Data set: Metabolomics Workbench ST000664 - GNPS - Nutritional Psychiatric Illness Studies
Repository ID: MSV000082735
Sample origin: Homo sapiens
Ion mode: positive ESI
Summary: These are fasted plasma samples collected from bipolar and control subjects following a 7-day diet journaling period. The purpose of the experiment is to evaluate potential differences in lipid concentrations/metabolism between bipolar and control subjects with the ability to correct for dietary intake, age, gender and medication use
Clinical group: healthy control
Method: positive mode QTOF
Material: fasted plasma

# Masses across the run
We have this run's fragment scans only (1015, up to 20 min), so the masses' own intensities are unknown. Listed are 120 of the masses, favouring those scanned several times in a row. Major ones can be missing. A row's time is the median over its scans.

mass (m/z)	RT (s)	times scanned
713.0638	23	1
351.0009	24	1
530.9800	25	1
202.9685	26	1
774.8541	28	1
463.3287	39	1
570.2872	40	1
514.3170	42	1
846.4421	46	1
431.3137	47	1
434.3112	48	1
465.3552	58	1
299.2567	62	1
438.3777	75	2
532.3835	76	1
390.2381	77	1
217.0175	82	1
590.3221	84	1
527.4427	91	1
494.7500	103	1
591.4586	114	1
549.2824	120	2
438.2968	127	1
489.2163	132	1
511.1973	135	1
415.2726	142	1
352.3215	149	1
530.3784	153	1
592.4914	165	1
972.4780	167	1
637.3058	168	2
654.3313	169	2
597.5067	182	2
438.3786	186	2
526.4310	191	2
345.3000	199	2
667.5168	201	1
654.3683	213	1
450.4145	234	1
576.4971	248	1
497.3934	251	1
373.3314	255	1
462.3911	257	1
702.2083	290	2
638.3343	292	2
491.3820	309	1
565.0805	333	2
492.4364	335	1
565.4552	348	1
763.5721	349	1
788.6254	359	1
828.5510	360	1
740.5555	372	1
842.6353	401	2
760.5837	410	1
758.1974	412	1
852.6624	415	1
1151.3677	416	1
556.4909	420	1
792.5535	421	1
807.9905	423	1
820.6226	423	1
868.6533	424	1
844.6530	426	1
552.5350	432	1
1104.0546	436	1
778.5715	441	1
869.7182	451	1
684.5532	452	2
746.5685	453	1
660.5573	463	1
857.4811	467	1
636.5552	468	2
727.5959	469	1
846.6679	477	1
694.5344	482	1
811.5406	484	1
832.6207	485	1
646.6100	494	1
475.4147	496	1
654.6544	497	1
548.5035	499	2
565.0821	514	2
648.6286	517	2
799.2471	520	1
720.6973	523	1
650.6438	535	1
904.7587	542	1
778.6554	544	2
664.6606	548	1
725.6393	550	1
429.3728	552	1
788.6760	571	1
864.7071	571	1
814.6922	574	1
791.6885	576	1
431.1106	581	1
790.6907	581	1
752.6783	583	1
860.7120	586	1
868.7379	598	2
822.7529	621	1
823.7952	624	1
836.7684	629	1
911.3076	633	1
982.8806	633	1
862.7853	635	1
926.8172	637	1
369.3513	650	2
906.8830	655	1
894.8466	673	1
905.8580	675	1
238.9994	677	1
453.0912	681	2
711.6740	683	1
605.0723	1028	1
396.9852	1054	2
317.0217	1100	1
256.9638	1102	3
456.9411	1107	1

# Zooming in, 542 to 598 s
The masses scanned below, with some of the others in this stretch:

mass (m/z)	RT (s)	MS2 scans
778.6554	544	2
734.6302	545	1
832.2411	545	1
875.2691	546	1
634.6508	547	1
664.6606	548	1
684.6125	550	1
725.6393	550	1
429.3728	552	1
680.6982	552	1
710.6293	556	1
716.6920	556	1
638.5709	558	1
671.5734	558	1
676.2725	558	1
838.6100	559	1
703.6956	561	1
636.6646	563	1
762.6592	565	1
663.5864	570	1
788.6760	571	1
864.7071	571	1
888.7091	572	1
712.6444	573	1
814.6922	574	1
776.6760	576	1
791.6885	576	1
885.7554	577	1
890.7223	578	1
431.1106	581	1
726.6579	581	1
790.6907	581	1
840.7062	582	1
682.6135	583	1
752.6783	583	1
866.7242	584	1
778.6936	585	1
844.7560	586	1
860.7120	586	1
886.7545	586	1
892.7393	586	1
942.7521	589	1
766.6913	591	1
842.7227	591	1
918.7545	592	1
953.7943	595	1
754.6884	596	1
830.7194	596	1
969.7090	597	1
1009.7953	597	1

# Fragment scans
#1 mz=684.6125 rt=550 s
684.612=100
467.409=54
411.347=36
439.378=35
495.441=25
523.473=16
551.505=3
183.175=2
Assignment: triacylglycerol; TG 38:0; C41H78O6; [M+NH4]+.
Peak formulas, by exact mass: 411.347 C25H47O4+; 439.378 C27H51O4+; 467.409 C29H55O4+; 495.441 C31H59O4+; 523.473 C33H63O4+; 551.505 C35H67O4+; 684.612 C41H82NO6+ (precursor)

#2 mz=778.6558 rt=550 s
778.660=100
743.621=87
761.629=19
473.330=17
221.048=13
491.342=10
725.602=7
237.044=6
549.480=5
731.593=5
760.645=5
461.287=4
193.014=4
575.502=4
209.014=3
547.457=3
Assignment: Losses from the precursor: NH3 to 761.629, H2O + NH3 to 743.621.

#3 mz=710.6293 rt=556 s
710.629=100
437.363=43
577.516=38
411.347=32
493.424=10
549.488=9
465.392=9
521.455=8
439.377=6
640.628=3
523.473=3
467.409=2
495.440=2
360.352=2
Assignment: triacylglycerol; TG 40:1; C43H80O6; [M+NH4]+.
Peak formulas, by exact mass: 411.347 C25H47O4+; 437.363 C27H49O4+; 439.377 C27H51O4+; 465.392 C29H53O4+; 467.409 C29H55O4+; 493.424 C31H57O4+; 495.440 C31H59O4+; 521.455 C33H61O4+; 523.473 C33H63O4+; 549.488 C35H65O4+; 640.628 C40H82NO4+ loss of C3H2O2; 710.629 C43H84NO6+ (precursor)

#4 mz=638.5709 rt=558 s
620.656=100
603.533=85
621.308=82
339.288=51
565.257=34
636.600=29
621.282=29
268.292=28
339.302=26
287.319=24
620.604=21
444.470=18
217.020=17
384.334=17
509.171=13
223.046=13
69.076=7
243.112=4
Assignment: The fragments point to diacylglycerol: DG 18:1_18:1, C39H72O5, [M+NH4]+.
Peak formulas, by exact mass: 339.288 C21H39O3+; 603.533 C39H71O4+ loss of H2O + NH3

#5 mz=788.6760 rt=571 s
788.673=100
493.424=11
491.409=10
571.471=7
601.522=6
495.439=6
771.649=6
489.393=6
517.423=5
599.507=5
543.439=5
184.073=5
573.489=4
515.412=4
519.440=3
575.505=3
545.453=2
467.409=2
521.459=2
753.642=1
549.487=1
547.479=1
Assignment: Lipid: TG 46:4 (C49H86O6, [M+NH4]+).
Peak formulas, by exact mass: 467.409 C29H55O4+; 489.393 C31H53O4+; 491.409 C31H55O4+; 493.424 C31H57O4+; 495.439 C31H59O4+; 515.412 C33H55O4+; 517.423 C33H57O4+; 519.440 C33H59O4+; 521.459 C33H61O4+; 543.439 C35H59O4+; 549.487 C35H65O4+; 571.471 C37H63O4+; 573.489 C37H65O4+; 575.505 C37H67O4+; 599.507 C39H67O4+; 601.522 C39H69O4+; 753.642 C49H85O5+ loss of H2O + NH3; 771.649 C49H87O6+ loss of NH3; 788.673 C49H90NO6+ (precursor)

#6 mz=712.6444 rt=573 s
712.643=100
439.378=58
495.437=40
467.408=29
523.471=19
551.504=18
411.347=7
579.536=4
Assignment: triacylglycerol; TG 40:0; C43H82O6; [M+NH4]+. Sum composition; the individual chains are not resolved.
Peak formulas, by exact mass: 411.347 C25H47O4+; 439.378 C27H51O4+; 467.408 C29H55O4+; 523.471 C33H63O4+; 551.504 C35H67O4+; 579.536 C37H71O4+; 712.643 C43H86NO6+ (precursor)

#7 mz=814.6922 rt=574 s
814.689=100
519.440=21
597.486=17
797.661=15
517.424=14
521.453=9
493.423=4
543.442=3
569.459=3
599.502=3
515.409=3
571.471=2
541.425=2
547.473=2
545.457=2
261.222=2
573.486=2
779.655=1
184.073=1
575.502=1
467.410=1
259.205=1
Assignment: triacylglycerol; TG 48:5; C51H88O6; [M+NH4]+.
Peak formulas, by exact mass: 259.205 C18H27O+; 261.222 C18H29O+; 467.410 C29H55O4+; 493.423 C31H57O4+; 515.409 C33H55O4+; 517.424 C33H57O4+; 519.440 C33H59O4+; 541.425 C35H57O4+; 543.442 C35H59O4+; 545.457 C35H61O4+; 547.473 C35H63O4+; 569.459 C37H61O4+; 571.471 C37H63O4+; 573.486 C37H65O4+; 575.502 C37H67O4+; 597.486 C39H65O4+; 599.502 C39H67O4+; 779.655 C51H87O5+ loss of H2O + NH3; 814.689 C51H92NO6+ (precursor)

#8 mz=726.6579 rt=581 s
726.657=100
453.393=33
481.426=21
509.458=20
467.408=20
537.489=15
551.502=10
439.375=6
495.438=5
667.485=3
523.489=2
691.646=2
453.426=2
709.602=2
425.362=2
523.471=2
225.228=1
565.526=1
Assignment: Level 3: TG 41:0 | C44H84O6 | [M+NH4]+.
Peak formulas, by exact mass: 425.362 C26H49O4+; 453.393 C28H53O4+; 467.408 C29H55O4+; 481.426 C30H57O4+; 495.438 C31H59O4+; 509.458 C32H61O4+; 523.471 C33H63O4+; 537.489 C34H65O4+; 551.502 C35H67O4+; 726.657 C44H88NO6+ (precursor)

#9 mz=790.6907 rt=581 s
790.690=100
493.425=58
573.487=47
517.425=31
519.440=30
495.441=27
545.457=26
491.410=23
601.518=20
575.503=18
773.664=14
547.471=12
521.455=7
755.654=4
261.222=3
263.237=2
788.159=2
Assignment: [M+NH4]+ of TG 46:3, C49H88O6 (rule-based lipid annotation).
Peak formulas, by exact mass: 261.222 C18H29O+; 491.410 C31H55O4+; 493.425 C31H57O4+; 495.441 C31H59O4+; 517.425 C33H57O4+; 519.440 C33H59O4+; 521.455 C33H61O4+; 545.457 C35H61O4+; 547.471 C35H63O4+; 573.487 C37H65O4+; 575.503 C37H67O4+; 601.518 C39H69O4+; 755.654 C49H87O5+ loss of H2O + NH3; 773.664 C49H89O6+ loss of NH3; 790.690 C49H92NO6+ (precursor)

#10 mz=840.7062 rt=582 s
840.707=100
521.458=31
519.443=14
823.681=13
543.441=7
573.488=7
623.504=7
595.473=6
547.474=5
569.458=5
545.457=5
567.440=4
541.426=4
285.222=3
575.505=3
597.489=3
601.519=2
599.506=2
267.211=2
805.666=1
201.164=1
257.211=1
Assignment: triacylglycerol; TG 50:6; C53H90O6; [M+NH4]+.
Peak formulas, by exact mass: 201.164 C15H21+; 267.211 C20H27+; 285.222 C20H29O+; 519.443 C33H59O4+; 521.458 C33H61O4+; 541.426 C35H57O4+; 543.441 C35H59O4+; 545.457 C35H61O4+; 547.474 C35H63O4+; 567.440 C37H59O4+; 569.458 C37H61O4+; 573.488 C37H65O4+; 575.505 C37H67O4+; 595.473 C39H63O4+; 597.489 C39H65O4+; 599.506 C39H67O4+; 601.519 C39H69O4+; 623.504 C41H67O4+; 823.681 C53H91O6+ loss of NH3; 840.707 C53H94NO6+ (precursor)

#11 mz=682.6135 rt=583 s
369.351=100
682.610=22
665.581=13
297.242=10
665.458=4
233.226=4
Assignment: Lipid CE 18:2;O (C45H76O3, [M+NH4]+); chains and positions are not fixed. Estimated probability 0.98.
Peak formulas, by exact mass: 297.242 C18H33O3+; 369.351 C27H45+; 682.610 C45H80NO3+ (precursor)

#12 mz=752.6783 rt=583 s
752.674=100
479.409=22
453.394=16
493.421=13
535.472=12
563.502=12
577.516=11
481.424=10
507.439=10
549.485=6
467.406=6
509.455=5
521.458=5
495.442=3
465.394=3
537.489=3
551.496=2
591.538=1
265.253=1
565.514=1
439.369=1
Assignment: triacylglycerol; TG 43:1; C46H86O6; [M+NH4]+.
Peak formulas, by exact mass: 453.394 C28H53O4+; 465.394 C29H53O4+; 479.409 C30H55O4+; 481.424 C30H57O4+; 495.442 C31H59O4+; 507.439 C32H59O4+; 509.455 C32H61O4+; 521.458 C33H61O4+; 535.472 C34H63O4+; 537.489 C34H65O4+; 549.485 C35H65O4+; 563.502 C36H67O4+; 591.538 C38H71O4+; 752.674 C46H90NO6+ (precursor)

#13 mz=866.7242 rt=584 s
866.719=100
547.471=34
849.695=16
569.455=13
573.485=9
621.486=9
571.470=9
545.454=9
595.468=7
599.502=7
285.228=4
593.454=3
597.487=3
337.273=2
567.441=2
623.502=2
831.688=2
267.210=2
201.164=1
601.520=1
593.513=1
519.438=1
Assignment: Lipid: TG 52:7 (C55H92O6, [M+NH4]+).
Peak formulas, by exact mass: 201.164 C15H21+; 267.210 C20H27+; 337.273 C21H37O3+; 545.454 C35H61O4+; 547.471 C35H63O4+; 567.441 C37H59O4+; 569.455 C37H61O4+; 571.470 C37H63O4+; 573.485 C37H65O4+; 593.454 C39H61O4+; 597.487 C39H65O4+; 599.502 C39H67O4+; 601.520 C39H69O4+; 621.486 C41H65O4+; 623.502 C41H67O4+; 831.688 C55H91O5+ loss of H2O + NH3; 849.695 C55H93O6+ loss of NH3; 866.719 C55H96NO6+ (precursor)

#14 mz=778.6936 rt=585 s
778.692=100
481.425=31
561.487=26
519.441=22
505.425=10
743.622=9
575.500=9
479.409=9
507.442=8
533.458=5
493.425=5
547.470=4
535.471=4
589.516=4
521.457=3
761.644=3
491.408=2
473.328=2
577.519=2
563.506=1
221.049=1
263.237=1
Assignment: [M+NH4]+ of TG 45:2, C48H88O6 (rule-based lipid annotation).
Peak formulas, by exact mass: 263.237 C18H31O+; 479.409 C30H55O4+; 481.425 C30H57O4+; 491.408 C31H55O4+; 493.425 C31H57O4+; 505.425 C32H57O4+; 507.442 C32H59O4+; 519.441 C33H59O4+; 521.457 C33H61O4+; 533.458 C34H61O4+; 535.471 C34H63O4+; 547.470 C35H63O4+; 561.487 C36H65O4+; 563.506 C36H67O4+; 577.519 C37H69O4+; 778.692 C48H92NO6+ (precursor)

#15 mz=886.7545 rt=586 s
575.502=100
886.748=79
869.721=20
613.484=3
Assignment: Ion formula probably C55H100NO7+.
Peak formulas, by exact mass: 575.502 C37H67O4+; 869.721 C55H97O7+ loss of NH3; 886.748 C55H100NO7+ (precursor)

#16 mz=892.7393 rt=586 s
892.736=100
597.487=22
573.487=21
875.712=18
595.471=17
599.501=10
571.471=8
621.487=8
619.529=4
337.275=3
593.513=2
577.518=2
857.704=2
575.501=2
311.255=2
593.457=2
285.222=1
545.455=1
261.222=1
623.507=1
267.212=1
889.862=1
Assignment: [M+NH4]+ of TG 54:8, C57H94O6 (rule-based lipid annotation). Sum composition; the individual chains are not resolved.
Peak formulas, by exact mass: 261.222 C18H29O+; 267.212 C20H27+; 285.222 C20H29O+; 337.275 C21H37O3+; 545.455 C35H61O4+; 571.471 C37H63O4+; 573.487 C37H65O4+; 575.501 C37H67O4+; 577.518 C37H69O4+; 593.457 C39H61O4+; 593.513 C37H69O5+; 595.471 C39H63O4+; 597.487 C39H65O4+; 599.501 C39H67O4+; 619.529 C39H71O5+; 621.487 C41H65O4+; 623.507 C41H67O4+; 857.704 C57H93O5+ loss of H2O + NH3; 875.712 C57H95O6+ loss of NH3; 892.736 C57H98NO6+ (precursor)

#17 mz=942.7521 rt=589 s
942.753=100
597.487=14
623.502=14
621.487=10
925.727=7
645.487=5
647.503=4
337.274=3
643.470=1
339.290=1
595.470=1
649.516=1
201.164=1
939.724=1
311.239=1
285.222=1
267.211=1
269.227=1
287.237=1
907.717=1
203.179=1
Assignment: triacylglycerol; TG 58:11; C61H96O6; [M+NH4]+. Only the total of carbons and double bonds is known.
Peak formulas, by exact mass: 201.164 C15H21+; 267.211 C20H27+; 269.227 C20H29+; 285.222 C20H29O+; 287.237 C20H31O+; 311.239 C22H31O+; 337.274 C21H37O3+; 339.290 C21H39O3+; 595.470 C39H63O4+; 597.487 C39H65O4+; 621.487 C41H65O4+; 623.502 C41H67O4+; 643.470 C43H63O4+; 645.487 C43H65O4+; 647.503 C43H67O4+; 649.516 C43H69O4+; 907.717 C61H95O5+ loss of H2O + NH3; 925.727 C61H97O6+ loss of NH3; 942.753 C61H100NO6+ (precursor)

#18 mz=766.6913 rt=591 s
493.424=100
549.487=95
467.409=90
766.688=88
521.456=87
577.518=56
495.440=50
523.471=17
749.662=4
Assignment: Lipid: TG 44:1 (C47H88O6, [M+NH4]+). Sum composition; the individual chains are not resolved.
Peak formulas, by exact mass: 467.409 C29H55O4+; 493.424 C31H57O4+; 495.440 C31H59O4+; 521.456 C33H61O4+; 523.471 C33H63O4+; 549.487 C35H65O4+; 577.518 C37H69O4+; 749.662 C47H89O6+ loss of NH3; 766.688 C47H92NO6+ (precursor)

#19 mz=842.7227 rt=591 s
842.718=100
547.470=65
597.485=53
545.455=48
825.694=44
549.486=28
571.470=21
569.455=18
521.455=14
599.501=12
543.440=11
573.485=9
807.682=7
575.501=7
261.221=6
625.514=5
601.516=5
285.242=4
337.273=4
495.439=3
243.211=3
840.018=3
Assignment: Lipid: TG 50:5 (C53H92O6, [M+NH4]+).
Peak formulas, by exact mass: 243.211 C18H27+; 261.221 C18H29O+; 285.242 C17H33O3+; 337.273 C21H37O3+; 495.439 C31H59O4+; 521.455 C33H61O4+; 543.440 C35H59O4+; 545.455 C35H61O4+; 547.470 C35H63O4+; 549.486 C35H65O4+; 569.455 C37H61O4+; 571.470 C37H63O4+; 575.501 C37H67O4+; 597.485 C39H65O4+; 599.501 C39H67O4+; 601.516 C39H69O4+; 807.682 C53H91O5+ loss of H2O + NH3; 825.694 C53H93O6+ loss of NH3; 842.718 C53H96NO6+ (precursor)

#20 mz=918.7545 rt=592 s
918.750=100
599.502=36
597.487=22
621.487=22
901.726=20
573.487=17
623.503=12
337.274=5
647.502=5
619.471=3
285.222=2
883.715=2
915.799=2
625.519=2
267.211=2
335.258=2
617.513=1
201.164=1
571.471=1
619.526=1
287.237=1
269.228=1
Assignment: [M+NH4]+ of TG 56:9, C59H96O6 (rule-based lipid annotation).
Peak formulas, by exact mass: 267.211 C20H27+; 285.222 C20H29O+; 335.258 C21H35O3+; 337.274 C21H37O3+; 573.487 C37H65O4+; 597.487 C39H65O4+; 599.502 C39H67O4+; 619.471 C41H63O4+; 621.487 C41H65O4+; 623.503 C41H67O4+; 625.519 C41H69O4+; 647.502 C43H67O4+; 883.715 C59H95O5+ loss of H2O + NH3; 901.726 C59H97O6+ loss of NH3; 918.750 C59H100NO6+ (precursor)

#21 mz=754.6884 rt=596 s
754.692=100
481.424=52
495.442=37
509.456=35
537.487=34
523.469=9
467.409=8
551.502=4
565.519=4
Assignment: Level 3: TG 43:0 | C46H88O6 | [M+NH4]+.
Peak formulas, by exact mass: 467.409 C29H55O4+; 481.424 C30H57O4+; 495.442 C31H59O4+; 509.456 C32H61O4+; 537.487 C34H65O4+; 551.502 C35H67O4+; 565.519 C36H69O4+; 754.692 C46H92NO6+ (precursor)

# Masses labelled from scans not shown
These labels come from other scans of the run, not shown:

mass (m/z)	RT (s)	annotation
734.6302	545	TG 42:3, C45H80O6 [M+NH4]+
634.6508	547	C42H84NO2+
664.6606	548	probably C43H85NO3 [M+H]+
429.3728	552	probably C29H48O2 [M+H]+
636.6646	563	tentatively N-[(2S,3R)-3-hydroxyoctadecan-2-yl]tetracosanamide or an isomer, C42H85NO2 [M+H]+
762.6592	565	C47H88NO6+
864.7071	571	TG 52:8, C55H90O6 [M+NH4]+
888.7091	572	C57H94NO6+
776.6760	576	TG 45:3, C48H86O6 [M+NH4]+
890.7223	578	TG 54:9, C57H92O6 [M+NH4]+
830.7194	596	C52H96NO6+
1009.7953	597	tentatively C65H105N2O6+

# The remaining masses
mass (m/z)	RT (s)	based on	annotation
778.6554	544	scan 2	unknown
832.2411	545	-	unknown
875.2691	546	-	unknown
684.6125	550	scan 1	TG 38:0, C41H78O6 [M+NH4]+
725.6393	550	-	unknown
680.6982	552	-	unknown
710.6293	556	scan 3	TG 40:1, C43H80O6 [M+NH4]+
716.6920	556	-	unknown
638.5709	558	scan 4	DG 18:1_18:1, C39H72O5 [M+NH4]+
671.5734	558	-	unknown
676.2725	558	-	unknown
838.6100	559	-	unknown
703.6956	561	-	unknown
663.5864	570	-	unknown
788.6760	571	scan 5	TG 46:4, C49H86O6 [M+NH4]+
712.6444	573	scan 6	TG 40:0, C43H82O6 [M+NH4]+
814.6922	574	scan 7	TG 48:5, C51H88O6 [M+NH4]+
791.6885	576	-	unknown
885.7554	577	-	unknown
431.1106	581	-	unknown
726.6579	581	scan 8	TG 41:0, C44H84O6 [M+NH4]+
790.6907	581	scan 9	TG 46:3, C49H88O6 [M+NH4]+
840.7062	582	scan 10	TG 50:6, C53H90O6 [M+NH4]+
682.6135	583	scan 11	CE 18:2;O, C45H76O3 [M+NH4]+
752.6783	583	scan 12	TG 43:1, C46H86O6 [M+NH4]+
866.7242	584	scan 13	TG 52:7, C55H92O6 [M+NH4]+
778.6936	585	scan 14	TG 45:2, C48H88O6 [M+NH4]+
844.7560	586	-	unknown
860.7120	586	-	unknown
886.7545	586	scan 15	tentatively C55H100NO7+
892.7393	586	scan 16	TG 54:8, C57H94O6 [M+NH4]+
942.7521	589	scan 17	TG 58:11, C61H96O6 [M+NH4]+
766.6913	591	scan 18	TG 44:1, C47H88O6 [M+NH4]+
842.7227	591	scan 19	TG 50:5, C53H92O6 [M+NH4]+
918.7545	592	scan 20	TG 56:9, C59H96O6 [M+NH4]+
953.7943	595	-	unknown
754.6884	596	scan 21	TG 43:0, C46H88O6 [M+NH4]+
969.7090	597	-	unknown